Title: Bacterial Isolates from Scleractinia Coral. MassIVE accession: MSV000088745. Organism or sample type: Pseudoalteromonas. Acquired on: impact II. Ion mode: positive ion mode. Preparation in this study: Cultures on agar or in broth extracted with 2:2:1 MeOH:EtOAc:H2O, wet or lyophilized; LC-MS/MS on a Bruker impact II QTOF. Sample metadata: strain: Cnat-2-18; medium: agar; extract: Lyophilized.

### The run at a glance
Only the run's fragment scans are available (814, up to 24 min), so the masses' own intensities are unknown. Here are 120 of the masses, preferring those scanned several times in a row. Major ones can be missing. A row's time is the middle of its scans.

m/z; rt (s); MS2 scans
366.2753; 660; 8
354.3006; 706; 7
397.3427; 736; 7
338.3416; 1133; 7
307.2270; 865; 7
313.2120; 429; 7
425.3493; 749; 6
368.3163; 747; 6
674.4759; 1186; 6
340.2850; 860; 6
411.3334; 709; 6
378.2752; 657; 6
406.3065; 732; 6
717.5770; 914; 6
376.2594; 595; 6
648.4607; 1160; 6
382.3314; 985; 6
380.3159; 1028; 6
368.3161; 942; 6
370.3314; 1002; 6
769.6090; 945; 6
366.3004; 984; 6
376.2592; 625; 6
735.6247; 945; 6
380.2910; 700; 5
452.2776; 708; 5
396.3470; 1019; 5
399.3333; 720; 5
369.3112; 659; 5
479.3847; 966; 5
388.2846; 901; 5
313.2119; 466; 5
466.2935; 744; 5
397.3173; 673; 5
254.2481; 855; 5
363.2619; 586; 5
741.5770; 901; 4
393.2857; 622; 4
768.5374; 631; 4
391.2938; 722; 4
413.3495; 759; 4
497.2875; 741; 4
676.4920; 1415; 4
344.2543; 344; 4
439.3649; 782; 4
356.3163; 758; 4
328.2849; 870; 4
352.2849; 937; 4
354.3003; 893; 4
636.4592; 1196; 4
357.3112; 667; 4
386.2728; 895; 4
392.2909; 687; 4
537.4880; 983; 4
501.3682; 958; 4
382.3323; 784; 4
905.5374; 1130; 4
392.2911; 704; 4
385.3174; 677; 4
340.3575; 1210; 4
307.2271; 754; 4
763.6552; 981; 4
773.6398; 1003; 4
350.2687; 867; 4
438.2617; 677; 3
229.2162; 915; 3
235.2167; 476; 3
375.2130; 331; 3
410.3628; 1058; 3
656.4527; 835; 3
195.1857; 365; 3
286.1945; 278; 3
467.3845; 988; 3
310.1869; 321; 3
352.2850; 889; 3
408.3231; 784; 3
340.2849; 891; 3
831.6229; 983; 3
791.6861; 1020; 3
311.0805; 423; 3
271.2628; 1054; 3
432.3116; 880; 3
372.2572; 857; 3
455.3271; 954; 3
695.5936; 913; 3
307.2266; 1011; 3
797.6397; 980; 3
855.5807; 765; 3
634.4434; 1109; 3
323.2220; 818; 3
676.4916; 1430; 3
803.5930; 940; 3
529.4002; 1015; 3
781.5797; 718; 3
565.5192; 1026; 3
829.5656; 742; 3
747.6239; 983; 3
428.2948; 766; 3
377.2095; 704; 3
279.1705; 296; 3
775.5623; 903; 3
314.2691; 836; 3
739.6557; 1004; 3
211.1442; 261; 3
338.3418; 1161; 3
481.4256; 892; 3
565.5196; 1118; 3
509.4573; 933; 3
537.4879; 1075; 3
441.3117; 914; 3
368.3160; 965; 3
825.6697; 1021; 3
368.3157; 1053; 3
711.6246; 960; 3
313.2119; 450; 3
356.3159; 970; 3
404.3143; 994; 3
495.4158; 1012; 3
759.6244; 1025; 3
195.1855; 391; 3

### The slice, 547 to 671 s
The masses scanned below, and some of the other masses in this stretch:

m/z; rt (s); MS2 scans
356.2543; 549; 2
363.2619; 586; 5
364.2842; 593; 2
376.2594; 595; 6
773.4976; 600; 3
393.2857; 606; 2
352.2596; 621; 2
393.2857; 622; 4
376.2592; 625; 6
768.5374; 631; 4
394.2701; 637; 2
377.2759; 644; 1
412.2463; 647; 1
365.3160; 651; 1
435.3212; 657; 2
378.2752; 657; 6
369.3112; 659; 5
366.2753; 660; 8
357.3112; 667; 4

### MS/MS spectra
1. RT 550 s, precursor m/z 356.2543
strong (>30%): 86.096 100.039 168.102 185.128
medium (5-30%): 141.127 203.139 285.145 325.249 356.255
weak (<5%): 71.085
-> Tentative formulas, best first: C18H34N3O4+ 0.72. If right, neutral C18H33N3O4, [M+H]+. Assuming C18H34N3O4+: fragment formulas: 203.139 C9H19N2O3+, 185.128 C9H17N2O2+, 168.102 C9H14NO2+, 141.127 C9H17O+, 100.039 C4H6NO2+, 86.096 C5H12N+, 71.085 C5H11+.

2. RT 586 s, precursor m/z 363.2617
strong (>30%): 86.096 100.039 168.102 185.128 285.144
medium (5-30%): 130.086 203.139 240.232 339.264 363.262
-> Fragments with one fitting formula: 100.039 C4H6NO2+, 86.096 C5H12N+.

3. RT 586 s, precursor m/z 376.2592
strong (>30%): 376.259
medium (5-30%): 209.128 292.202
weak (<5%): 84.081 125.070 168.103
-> Likely formula C21H33N3O3 ([M+H]+, ion C21H34N3O3+).
Fragment ions:
84.081 C5H10N+
125.070 C6H9N2O+
168.103 C9H14NO2+
209.128 C11H17N2O2+ (C10H17NO lost)
292.202 C16H26N3O2+ (C5H8O lost)
376.259 precursor
Structure candidates for C21H33N3O3 [M+H]+, most likely first:
CC(C)(C)C(=O)Nc1cc(NC(=O)C(C)(C)C)cc(NC(=O)C(C)(C)C)c1: 47%
N-[3,5-bis(3-methylbutanoylamino)phenyl]-3-methylbutanamide, CC(C)CC(=O)Nc1cc(NC(=O)CC(C)C)cc(NC(=O)CC(C)C)c1: 12%
not listed: 41%

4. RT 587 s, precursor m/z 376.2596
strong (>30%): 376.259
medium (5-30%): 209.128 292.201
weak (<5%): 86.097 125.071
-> Likely formula C21H33N3O3 ([M+H]+, ion C21H34N3O3+).
Fragment ions:
86.097 C5H12N+
125.071 C6H9N2O+
209.128 C11H17N2O2+ (C10H17NO lost)
292.201 C16H26N3O2+ (C5H8O lost)
376.259 precursor
Structure candidates for C21H33N3O3 [M+H]+, most likely first:
CC(C)(C)C(=O)Nc1cc(NC(=O)C(C)(C)C)cc(NC(=O)C(C)(C)C)c1: 47%
N-[3,5-bis(3-methylbutanoylamino)phenyl]-3-methylbutanamide, CC(C)CC(=O)Nc1cc(NC(=O)CC(C)C)cc(NC(=O)CC(C)C)c1: 12%
not listed: 41%

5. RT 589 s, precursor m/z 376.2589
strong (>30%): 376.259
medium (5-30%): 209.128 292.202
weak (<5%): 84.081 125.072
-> Likely formula C21H33N3O3 ([M+H]+, ion C21H34N3O3+).
Fragment ions:
84.081 C5H10N+
125.072 C6H9N2O+
209.128 C11H17N2O2+ (C10H17NO lost)
292.202 C16H26N3O2+ (C5H8O lost)
376.259 precursor
Structure candidates for C21H33N3O3 [M+H]+, most likely first:
CC(C)(C)C(=O)Nc1cc(NC(=O)C(C)(C)C)cc(NC(=O)C(C)(C)C)c1: 47%
N-[3,5-bis(3-methylbutanoylamino)phenyl]-3-methylbutanamide, CC(C)CC(=O)Nc1cc(NC(=O)CC(C)C)cc(NC(=O)CC(C)C)c1: 12%
not listed: 41%

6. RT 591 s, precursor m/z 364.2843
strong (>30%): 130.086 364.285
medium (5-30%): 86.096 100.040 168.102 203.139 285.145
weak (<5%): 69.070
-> Composition C22H38NO3+; not identified further.
Fragment ions:
86.096 C5H12N+
100.040 C4H6NO2+
130.086 C6H12NO2+
168.102 C9H14NO2+ (C13H24O lost)
364.285 precursor

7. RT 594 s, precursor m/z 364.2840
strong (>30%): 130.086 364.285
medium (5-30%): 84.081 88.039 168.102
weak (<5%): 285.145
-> Composition C22H38NO3+; not identified further.
Fragment ions:
84.081 C5H10N+
88.039 C3H6NO2+
130.086 C6H12NO2+
168.102 C9H14NO2+ (C13H24O lost)
364.285 precursor

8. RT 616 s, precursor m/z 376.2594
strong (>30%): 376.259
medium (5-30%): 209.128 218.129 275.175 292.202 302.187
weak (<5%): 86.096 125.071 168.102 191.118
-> Composition C21H34N3O3+; not identified further. Class: Benzene and substituted derivatives.
Fragment ions:
86.096 C5H12N+
125.071 C6H9N2O+
168.102 C9H14NO2+
191.118 C11H15N2O+ (C10H19NO2 lost)
209.128 C11H17N2O2+ (C10H17NO lost)
218.129 C12H16N3O+ (C9H18O2 lost)
275.175 C16H23N2O2+ (C5H11NO lost)
292.202 C16H26N3O2+ (C5H8O lost)
302.187 C17H24N3O2+ (C4H10O lost)
376.259 precursor

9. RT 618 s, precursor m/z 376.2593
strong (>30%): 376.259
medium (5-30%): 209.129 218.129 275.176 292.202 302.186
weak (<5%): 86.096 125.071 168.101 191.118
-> Composition C21H34N3O3+; not identified further. Class: Benzene and substituted derivatives.
Fragment ions:
86.096 C5H12N+
125.071 C6H9N2O+
168.101 C9H14NO2+
191.118 C11H15N2O+ (C10H19NO2 lost)
209.129 C11H17N2O2+ (C10H17NO lost)
218.129 C12H16N3O+ (C9H18O2 lost)
275.176 C16H23N2O2+ (C5H11NO lost)
292.202 C16H26N3O2+ (C5H8O lost)
302.186 C17H24N3O2+ (C4H10O lost)
376.259 precursor

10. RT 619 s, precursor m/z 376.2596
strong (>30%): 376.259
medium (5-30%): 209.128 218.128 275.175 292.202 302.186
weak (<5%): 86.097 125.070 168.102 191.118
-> Composition C21H34N3O3+; not identified further. Class: Benzene and substituted derivatives.
Fragment ions:
86.097 C5H12N+
125.070 C6H9N2O+
168.102 C9H14NO2+
191.118 C11H15N2O+ (C10H19NO2 lost)
209.128 C11H17N2O2+ (C10H17NO lost)
218.128 C12H16N3O+ (C9H18O2 lost)
275.175 C16H23N2O2+ (C5H11NO lost)
292.202 C16H26N3O2+ (C5H8O lost)
302.186 C17H24N3O2+ (C4H10O lost)
376.259 precursor

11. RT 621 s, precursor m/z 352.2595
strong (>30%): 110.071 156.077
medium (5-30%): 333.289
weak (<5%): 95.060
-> Likely formula C19H33N3O3 ([M+H]+, ion C19H34N3O3+). Class: Carboxylic acids and derivatives.
Fragment ions:
95.060 C5H7N2+
110.071 C5H8N3+
156.077 C6H10N3O2+ (C13H24O lost)
Structure candidates for C19H33N3O3 [M+H]+, most likely first:
His-C13:0, CCCCCCCCCCCCC(=O)NC(Cc1ncc[nH]1)C(=O)O: 17%
3-(1H-imidazol-5-yl)-2-(tridecanoylamino)propanoic acid, CCCCCCCCCCCCC(=O)NC(Cc1cnc[nH]1)C(=O)O (in silico): 6%
not listed: 77%

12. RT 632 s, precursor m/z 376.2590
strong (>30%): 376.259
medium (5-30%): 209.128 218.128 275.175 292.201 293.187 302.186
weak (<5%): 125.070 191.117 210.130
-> Composition C21H34N3O3+; not identified further.
Fragment ions:
125.070 C6H9N2O+
191.117 C11H15N2O+ (C10H19NO2 lost)
209.128 C11H17N2O2+ (C10H17NO lost)
218.128 C12H16N3O+ (C9H18O2 lost)
275.175 C16H23N2O2+ (C5H11NO lost)
292.201 C16H26N3O2+ (C5H8O lost)
293.187 C16H25N2O3+ (C5H9N lost)
302.186 C17H24N3O2+ (C4H10O lost)
376.259 precursor

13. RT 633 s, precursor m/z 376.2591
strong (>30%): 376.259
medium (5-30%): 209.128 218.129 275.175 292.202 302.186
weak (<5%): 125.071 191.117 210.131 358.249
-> Composition C21H34N3O3+; not identified further. Class: Benzene and substituted derivatives.
Fragment ions:
125.071 C6H9N2O+
191.117 C11H15N2O+ (C10H19NO2 lost)
209.128 C11H17N2O2+ (C10H17NO lost)
218.129 C12H16N3O+ (C9H18O2 lost)
275.175 C16H23N2O2+ (C5H11NO lost)
292.202 C16H26N3O2+ (C5H8O lost)
302.186 C17H24N3O2+ (C4H10O lost)
376.259 precursor

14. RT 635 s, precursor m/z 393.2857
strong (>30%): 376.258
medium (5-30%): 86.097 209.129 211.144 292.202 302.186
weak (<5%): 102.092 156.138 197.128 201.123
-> Composition C21H37N4O3+; not identified further. Class: Benzene and substituted derivatives.
Fragment ions:
86.097 C5H12N+
197.128 C10H17N2O2+ (C11H20N2O lost)
209.129 C11H17N2O2+ (C10H20N2O lost)
211.144 C11H19N2O2+ (C10H18N2O lost)
292.202 C16H26N3O2+ (C5H11NO lost)
376.258 C21H34N3O3+ (NH3 lost)

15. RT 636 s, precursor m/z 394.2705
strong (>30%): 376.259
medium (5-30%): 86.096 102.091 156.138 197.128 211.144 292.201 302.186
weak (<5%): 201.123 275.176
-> Tentative composition C21H36N3O4+. This ion alone may not settle the call.
Fragment ions:
86.096 C5H12N+
102.091 C5H12NO+
156.138 C9H18NO+
197.128 C10H17N2O2+ (C11H19NO2 lost)
201.123 C9H17N2O3+ (C12H19NO lost)
211.144 C11H19N2O2+ (C10H17NO2 lost)
275.176 C16H23N2O2+ (C5H13NO2 lost)
292.201 C16H26N3O2+ (C5H10O2 lost)
302.186 C19H26O3+•
376.259 C21H34N3O3+ (H2O lost)

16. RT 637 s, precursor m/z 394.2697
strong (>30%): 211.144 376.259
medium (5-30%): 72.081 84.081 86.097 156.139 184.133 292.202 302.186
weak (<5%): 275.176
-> Tentative composition C21H36N3O4+. This ion alone may not settle the call.
Fragment ions:
72.081 C4H10N+
84.081 C5H10N+
86.097 C5H12N+
156.139 C9H18NO+
184.133 C10H18NO2+
211.144 C11H19N2O2+ (C10H17NO2 lost)
292.202 C16H26N3O2+ (C5H10O2 lost)
302.186 C19H26O3+•
376.259 C21H34N3O3+ (H2O lost)

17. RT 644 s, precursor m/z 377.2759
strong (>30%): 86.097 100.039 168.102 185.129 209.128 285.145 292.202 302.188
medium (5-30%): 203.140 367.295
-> Fragments with one fitting formula: 100.039 C4H6NO2+, 86.097 C5H12N+.

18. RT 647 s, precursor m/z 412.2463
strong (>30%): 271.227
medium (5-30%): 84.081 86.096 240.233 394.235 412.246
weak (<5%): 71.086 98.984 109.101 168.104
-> lysophosphatidylethanolamine; LPE 13:0; C18H38NO7P; [M+H]+. The spectrum gives chain length, not branching or attachment site.
Fragment ions:
84.081 C5H10N+
240.233 C15H30NO+ (C3H9O6P lost)
271.227 C16H31O3+ (C2H8NO4P lost)
394.235 C18H37NO6P+ (H2O lost)
412.246 precursor

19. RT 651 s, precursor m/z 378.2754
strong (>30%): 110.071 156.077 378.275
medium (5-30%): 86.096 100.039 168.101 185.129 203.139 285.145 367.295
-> Likely formula C21H35N3O3 ([M+H]+, ion C21H36N3O3+).
Fragment ions:
86.096 C5H12N+
100.039 C4H6NO2+
110.071 C5H8N3+
156.077 C6H10N3O2+
168.101 C9H14NO2+
185.129 C9H17N2O2+ (C12H19NO lost)
203.139 C9H19N2O3+ (C12H17N lost)
378.275 precursor

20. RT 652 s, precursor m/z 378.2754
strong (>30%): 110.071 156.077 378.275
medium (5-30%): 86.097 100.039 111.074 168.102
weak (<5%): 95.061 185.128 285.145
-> Likely formula C21H35N3O3 ([M+H]+, ion C21H36N3O3+). Class: Carboxylic acids and derivatives.
Fragment ions:
86.097 C5H12N+
95.061 C5H7N2+
100.039 C4H6NO2+
110.071 C5H8N3+
156.077 C6H10N3O2+
168.102 C9H14NO2+
185.128 C9H17N2O2+ (C12H19NO lost)
378.275 precursor

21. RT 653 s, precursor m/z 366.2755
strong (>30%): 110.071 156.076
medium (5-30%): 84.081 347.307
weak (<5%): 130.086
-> Likely formula C20H35N3O3 ([M+H]+, ion C20H36N3O3+). Class: Carboxylic acids and derivatives.
Fragment ions:
84.081 C5H10N+
110.071 C5H8N3+
130.086 C6H12NO2+
156.076 C6H10N3O2+
Structure candidates for C20H35N3O3 [M+H]+, most likely first:
C14:0 N-Acyl Histidine, CCCCCCCCCCCCCC(=O)NC(Cc1cnc[nH]1)C(=O)O: 14%
not listed: 86%

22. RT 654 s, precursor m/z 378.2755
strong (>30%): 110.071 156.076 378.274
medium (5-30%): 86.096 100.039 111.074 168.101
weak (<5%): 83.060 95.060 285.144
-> Likely formula C21H35N3O3 ([M+H]+, ion C21H36N3O3+). Class: Carboxylic acids and derivatives.
Fragment ions:
83.060 C4H7N2+
86.096 C5H12N+
95.060 C5H7N2+
100.039 C4H6NO2+
110.071 C5H8N3+
156.076 C6H10N3O2+
168.101 C9H14NO2+
378.274 precursor

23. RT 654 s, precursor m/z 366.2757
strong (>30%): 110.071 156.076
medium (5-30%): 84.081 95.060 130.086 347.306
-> Likely formula C20H35N3O3 ([M+H]+, ion C20H36N3O3+).
Fragment ions:
84.081 C5H10N+
95.060 C5H7N2+
110.071 C5H8N3+
130.086 C6H12NO2+
156.076 C6H10N3O2+
Structure candidates for C20H35N3O3 [M+H]+, most likely first:
C14:0 N-Acyl Histidine, CCCCCCCCCCCCCC(=O)NC(Cc1cnc[nH]1)C(=O)O: 14%
not listed: 86%

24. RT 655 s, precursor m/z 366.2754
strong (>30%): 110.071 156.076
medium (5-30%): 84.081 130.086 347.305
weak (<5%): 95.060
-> Likely formula C20H35N3O3 ([M+H]+, ion C20H36N3O3+). Class: Carboxylic acids and derivatives.
Fragment ions:
84.081 C5H10N+
95.060 C5H7N2+
110.071 C5H8N3+
130.086 C6H12NO2+
156.076 C6H10N3O2+
Structure candidates for C20H35N3O3 [M+H]+, most likely first:
C14:0 N-Acyl Histidine, CCCCCCCCCCCCCC(=O)NC(Cc1cnc[nH]1)C(=O)O: 14%
not listed: 86%

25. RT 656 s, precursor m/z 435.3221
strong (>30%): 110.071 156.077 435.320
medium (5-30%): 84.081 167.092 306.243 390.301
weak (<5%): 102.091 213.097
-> Precursor loses CH3NO to 390.301. Fragments with one fitting formula: 84.081 C5H10N+.

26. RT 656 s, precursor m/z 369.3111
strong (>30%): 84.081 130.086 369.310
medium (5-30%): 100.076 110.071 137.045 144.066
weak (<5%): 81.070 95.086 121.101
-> Likely formula C21H40N2O3 ([M+H]+, ion C21H41N2O3+).
Fragment ions:
84.081 C5H10N+
100.076 C5H10NO+
121.101 C9H13+
130.086 C6H12NO2+
144.066 C6H10NO3+
369.310 precursor

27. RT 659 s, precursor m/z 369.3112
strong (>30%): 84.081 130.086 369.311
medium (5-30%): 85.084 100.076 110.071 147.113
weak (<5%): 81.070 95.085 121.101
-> Likely formula C21H40N2O3 ([M+H]+, ion C21H41N2O3+).
Fragment ions:
84.081 C5H10N+
100.076 C5H10NO+
121.101 C9H13+
130.086 C6H12NO2+
147.113 C6H15N2O2+
369.311 precursor

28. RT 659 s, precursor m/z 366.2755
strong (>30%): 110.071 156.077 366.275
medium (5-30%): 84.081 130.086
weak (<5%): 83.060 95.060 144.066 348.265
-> Likely formula C20H35N3O3 ([M+H]+, ion C20H36N3O3+). Class: Carboxylic acids and derivatives.
Fragment ions:
84.081 C5H10N+
95.060 C5H7N2+
110.071 C5H8N3+
130.086 C6H12NO2+
156.077 C6H10N3O2+
366.275 precursor
Structure candidates for C20H35N3O3 [M+H]+, most likely first:
C14:0 N-Acyl Histidine, CCCCCCCCCCCCCC(=O)NC(Cc1cnc[nH]1)C(=O)O: 14%
not listed: 86%

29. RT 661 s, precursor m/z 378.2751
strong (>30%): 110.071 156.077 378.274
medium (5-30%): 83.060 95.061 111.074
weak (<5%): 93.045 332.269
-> Likely formula C21H35N3O3 ([M+H]+, ion C21H36N3O3+). Class: Carboxylic acids and derivatives.
Fragment ions:
83.060 C4H7N2+
93.045 C5H5N2+
95.061 C5H7N2+
110.071 C5H8N3+
156.077 C6H10N3O2+
378.274 precursor

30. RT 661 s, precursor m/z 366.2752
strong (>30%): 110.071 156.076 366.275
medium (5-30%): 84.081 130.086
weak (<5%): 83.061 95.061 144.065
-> Likely formula C20H35N3O3 ([M+H]+, ion C20H36N3O3+).
Fragment ions:
84.081 C5H10N+
95.061 C5H7N2+
110.071 C5H8N3+
130.086 C6H12NO2+
156.076 C6H10N3O2+
366.275 precursor
Structure candidates for C20H35N3O3 [M+H]+, most likely first:
C14:0 N-Acyl Histidine, CCCCCCCCCCCCCC(=O)NC(Cc1cnc[nH]1)C(=O)O: 14%
not listed: 86%

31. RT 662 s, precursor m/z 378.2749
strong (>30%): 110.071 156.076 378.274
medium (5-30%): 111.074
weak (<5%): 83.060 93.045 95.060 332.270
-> Likely formula C21H35N3O3 ([M+H]+, ion C21H36N3O3+). Class: Carboxylic acids and derivatives.
Fragment ions:
83.060 C4H7N2+
93.045 C5H5N2+
95.060 C5H7N2+
110.071 C5H8N3+
156.076 C6H10N3O2+
378.274 precursor

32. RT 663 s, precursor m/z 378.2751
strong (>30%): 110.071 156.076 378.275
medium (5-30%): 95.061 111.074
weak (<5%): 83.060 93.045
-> Likely formula C21H35N3O3 ([M+H]+, ion C21H36N3O3+). Class: Carboxylic acids and derivatives.
Fragment ions:
83.060 C4H7N2+
95.061 C5H7N2+
110.071 C5H8N3+
156.076 C6H10N3O2+
378.275 precursor

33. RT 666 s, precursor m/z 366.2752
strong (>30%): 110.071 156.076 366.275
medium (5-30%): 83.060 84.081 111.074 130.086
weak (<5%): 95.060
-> Likely formula C20H35N3O3 ([M+H]+, ion C20H36N3O3+). Class: Carboxylic acids and derivatives.
Fragment ions:
83.060 C4H7N2+
84.081 C5H10N+
95.060 C5H7N2+
110.071 C5H8N3+
130.086 C6H12NO2+
156.076 C6H10N3O2+
366.275 precursor
Structure candidates for C20H35N3O3 [M+H]+, most likely first:
C14:0 N-Acyl Histidine, CCCCCCCCCCCCCC(=O)NC(Cc1cnc[nH]1)C(=O)O: 14%
not listed: 86%

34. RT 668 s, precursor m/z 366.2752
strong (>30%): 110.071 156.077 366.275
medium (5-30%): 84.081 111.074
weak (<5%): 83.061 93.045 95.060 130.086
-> Likely formula C20H35N3O3 ([M+H]+, ion C20H36N3O3+). Class: Carboxylic acids and derivatives.
Fragment ions:
83.061 C4H7N2+
84.081 C5H10N+
95.060 C5H7N2+
110.071 C5H8N3+
156.077 C6H10N3O2+
366.275 precursor
Structure candidates for C20H35N3O3 [M+H]+, most likely first:
C14:0 N-Acyl Histidine, CCCCCCCCCCCCCC(=O)NC(Cc1cnc[nH]1)C(=O)O: 14%
not listed: 86%

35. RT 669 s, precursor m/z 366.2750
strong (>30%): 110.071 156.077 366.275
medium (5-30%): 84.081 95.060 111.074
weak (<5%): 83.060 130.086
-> Likely formula C20H35N3O3 ([M+H]+, ion C20H36N3O3+). Class: Carboxylic acids and derivatives.
Fragment ions:
83.060 C4H7N2+
84.081 C5H10N+
95.060 C5H7N2+
110.071 C5H8N3+
156.077 C6H10N3O2+
366.275 precursor
Structure candidates for C20H35N3O3 [M+H]+, most likely first:
C14:0 N-Acyl Histidine, CCCCCCCCCCCCCC(=O)NC(Cc1cnc[nH]1)C(=O)O: 14%
not listed: 86%

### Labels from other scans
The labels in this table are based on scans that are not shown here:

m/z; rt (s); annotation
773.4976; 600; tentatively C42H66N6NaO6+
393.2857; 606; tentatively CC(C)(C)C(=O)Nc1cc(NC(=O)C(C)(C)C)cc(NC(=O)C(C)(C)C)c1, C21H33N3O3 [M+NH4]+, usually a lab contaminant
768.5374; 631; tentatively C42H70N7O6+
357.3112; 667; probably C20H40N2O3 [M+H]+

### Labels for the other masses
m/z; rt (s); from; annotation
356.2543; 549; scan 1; unlabelled
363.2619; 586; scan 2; unlabelled
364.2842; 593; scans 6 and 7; C22H38NO3+
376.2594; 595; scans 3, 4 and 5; probably C21H33N3O3 [M+H]+
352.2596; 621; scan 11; probably C19H33N3O3 [M+H]+
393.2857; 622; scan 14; C21H37N4O3+
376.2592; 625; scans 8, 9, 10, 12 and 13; C21H34N3O3+
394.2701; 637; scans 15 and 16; tentatively C21H36N3O4+
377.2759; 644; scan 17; unlabelled
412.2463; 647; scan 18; LPE 13:0, C18H38NO7P [M+H]+
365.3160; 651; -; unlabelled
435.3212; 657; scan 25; unlabelled
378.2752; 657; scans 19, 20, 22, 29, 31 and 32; probably C21H35N3O3 [M+H]+
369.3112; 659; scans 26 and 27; probably C21H40N2O3 [M+H]+
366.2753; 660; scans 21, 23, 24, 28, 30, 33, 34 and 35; probably C20H35N3O3 [M+H]+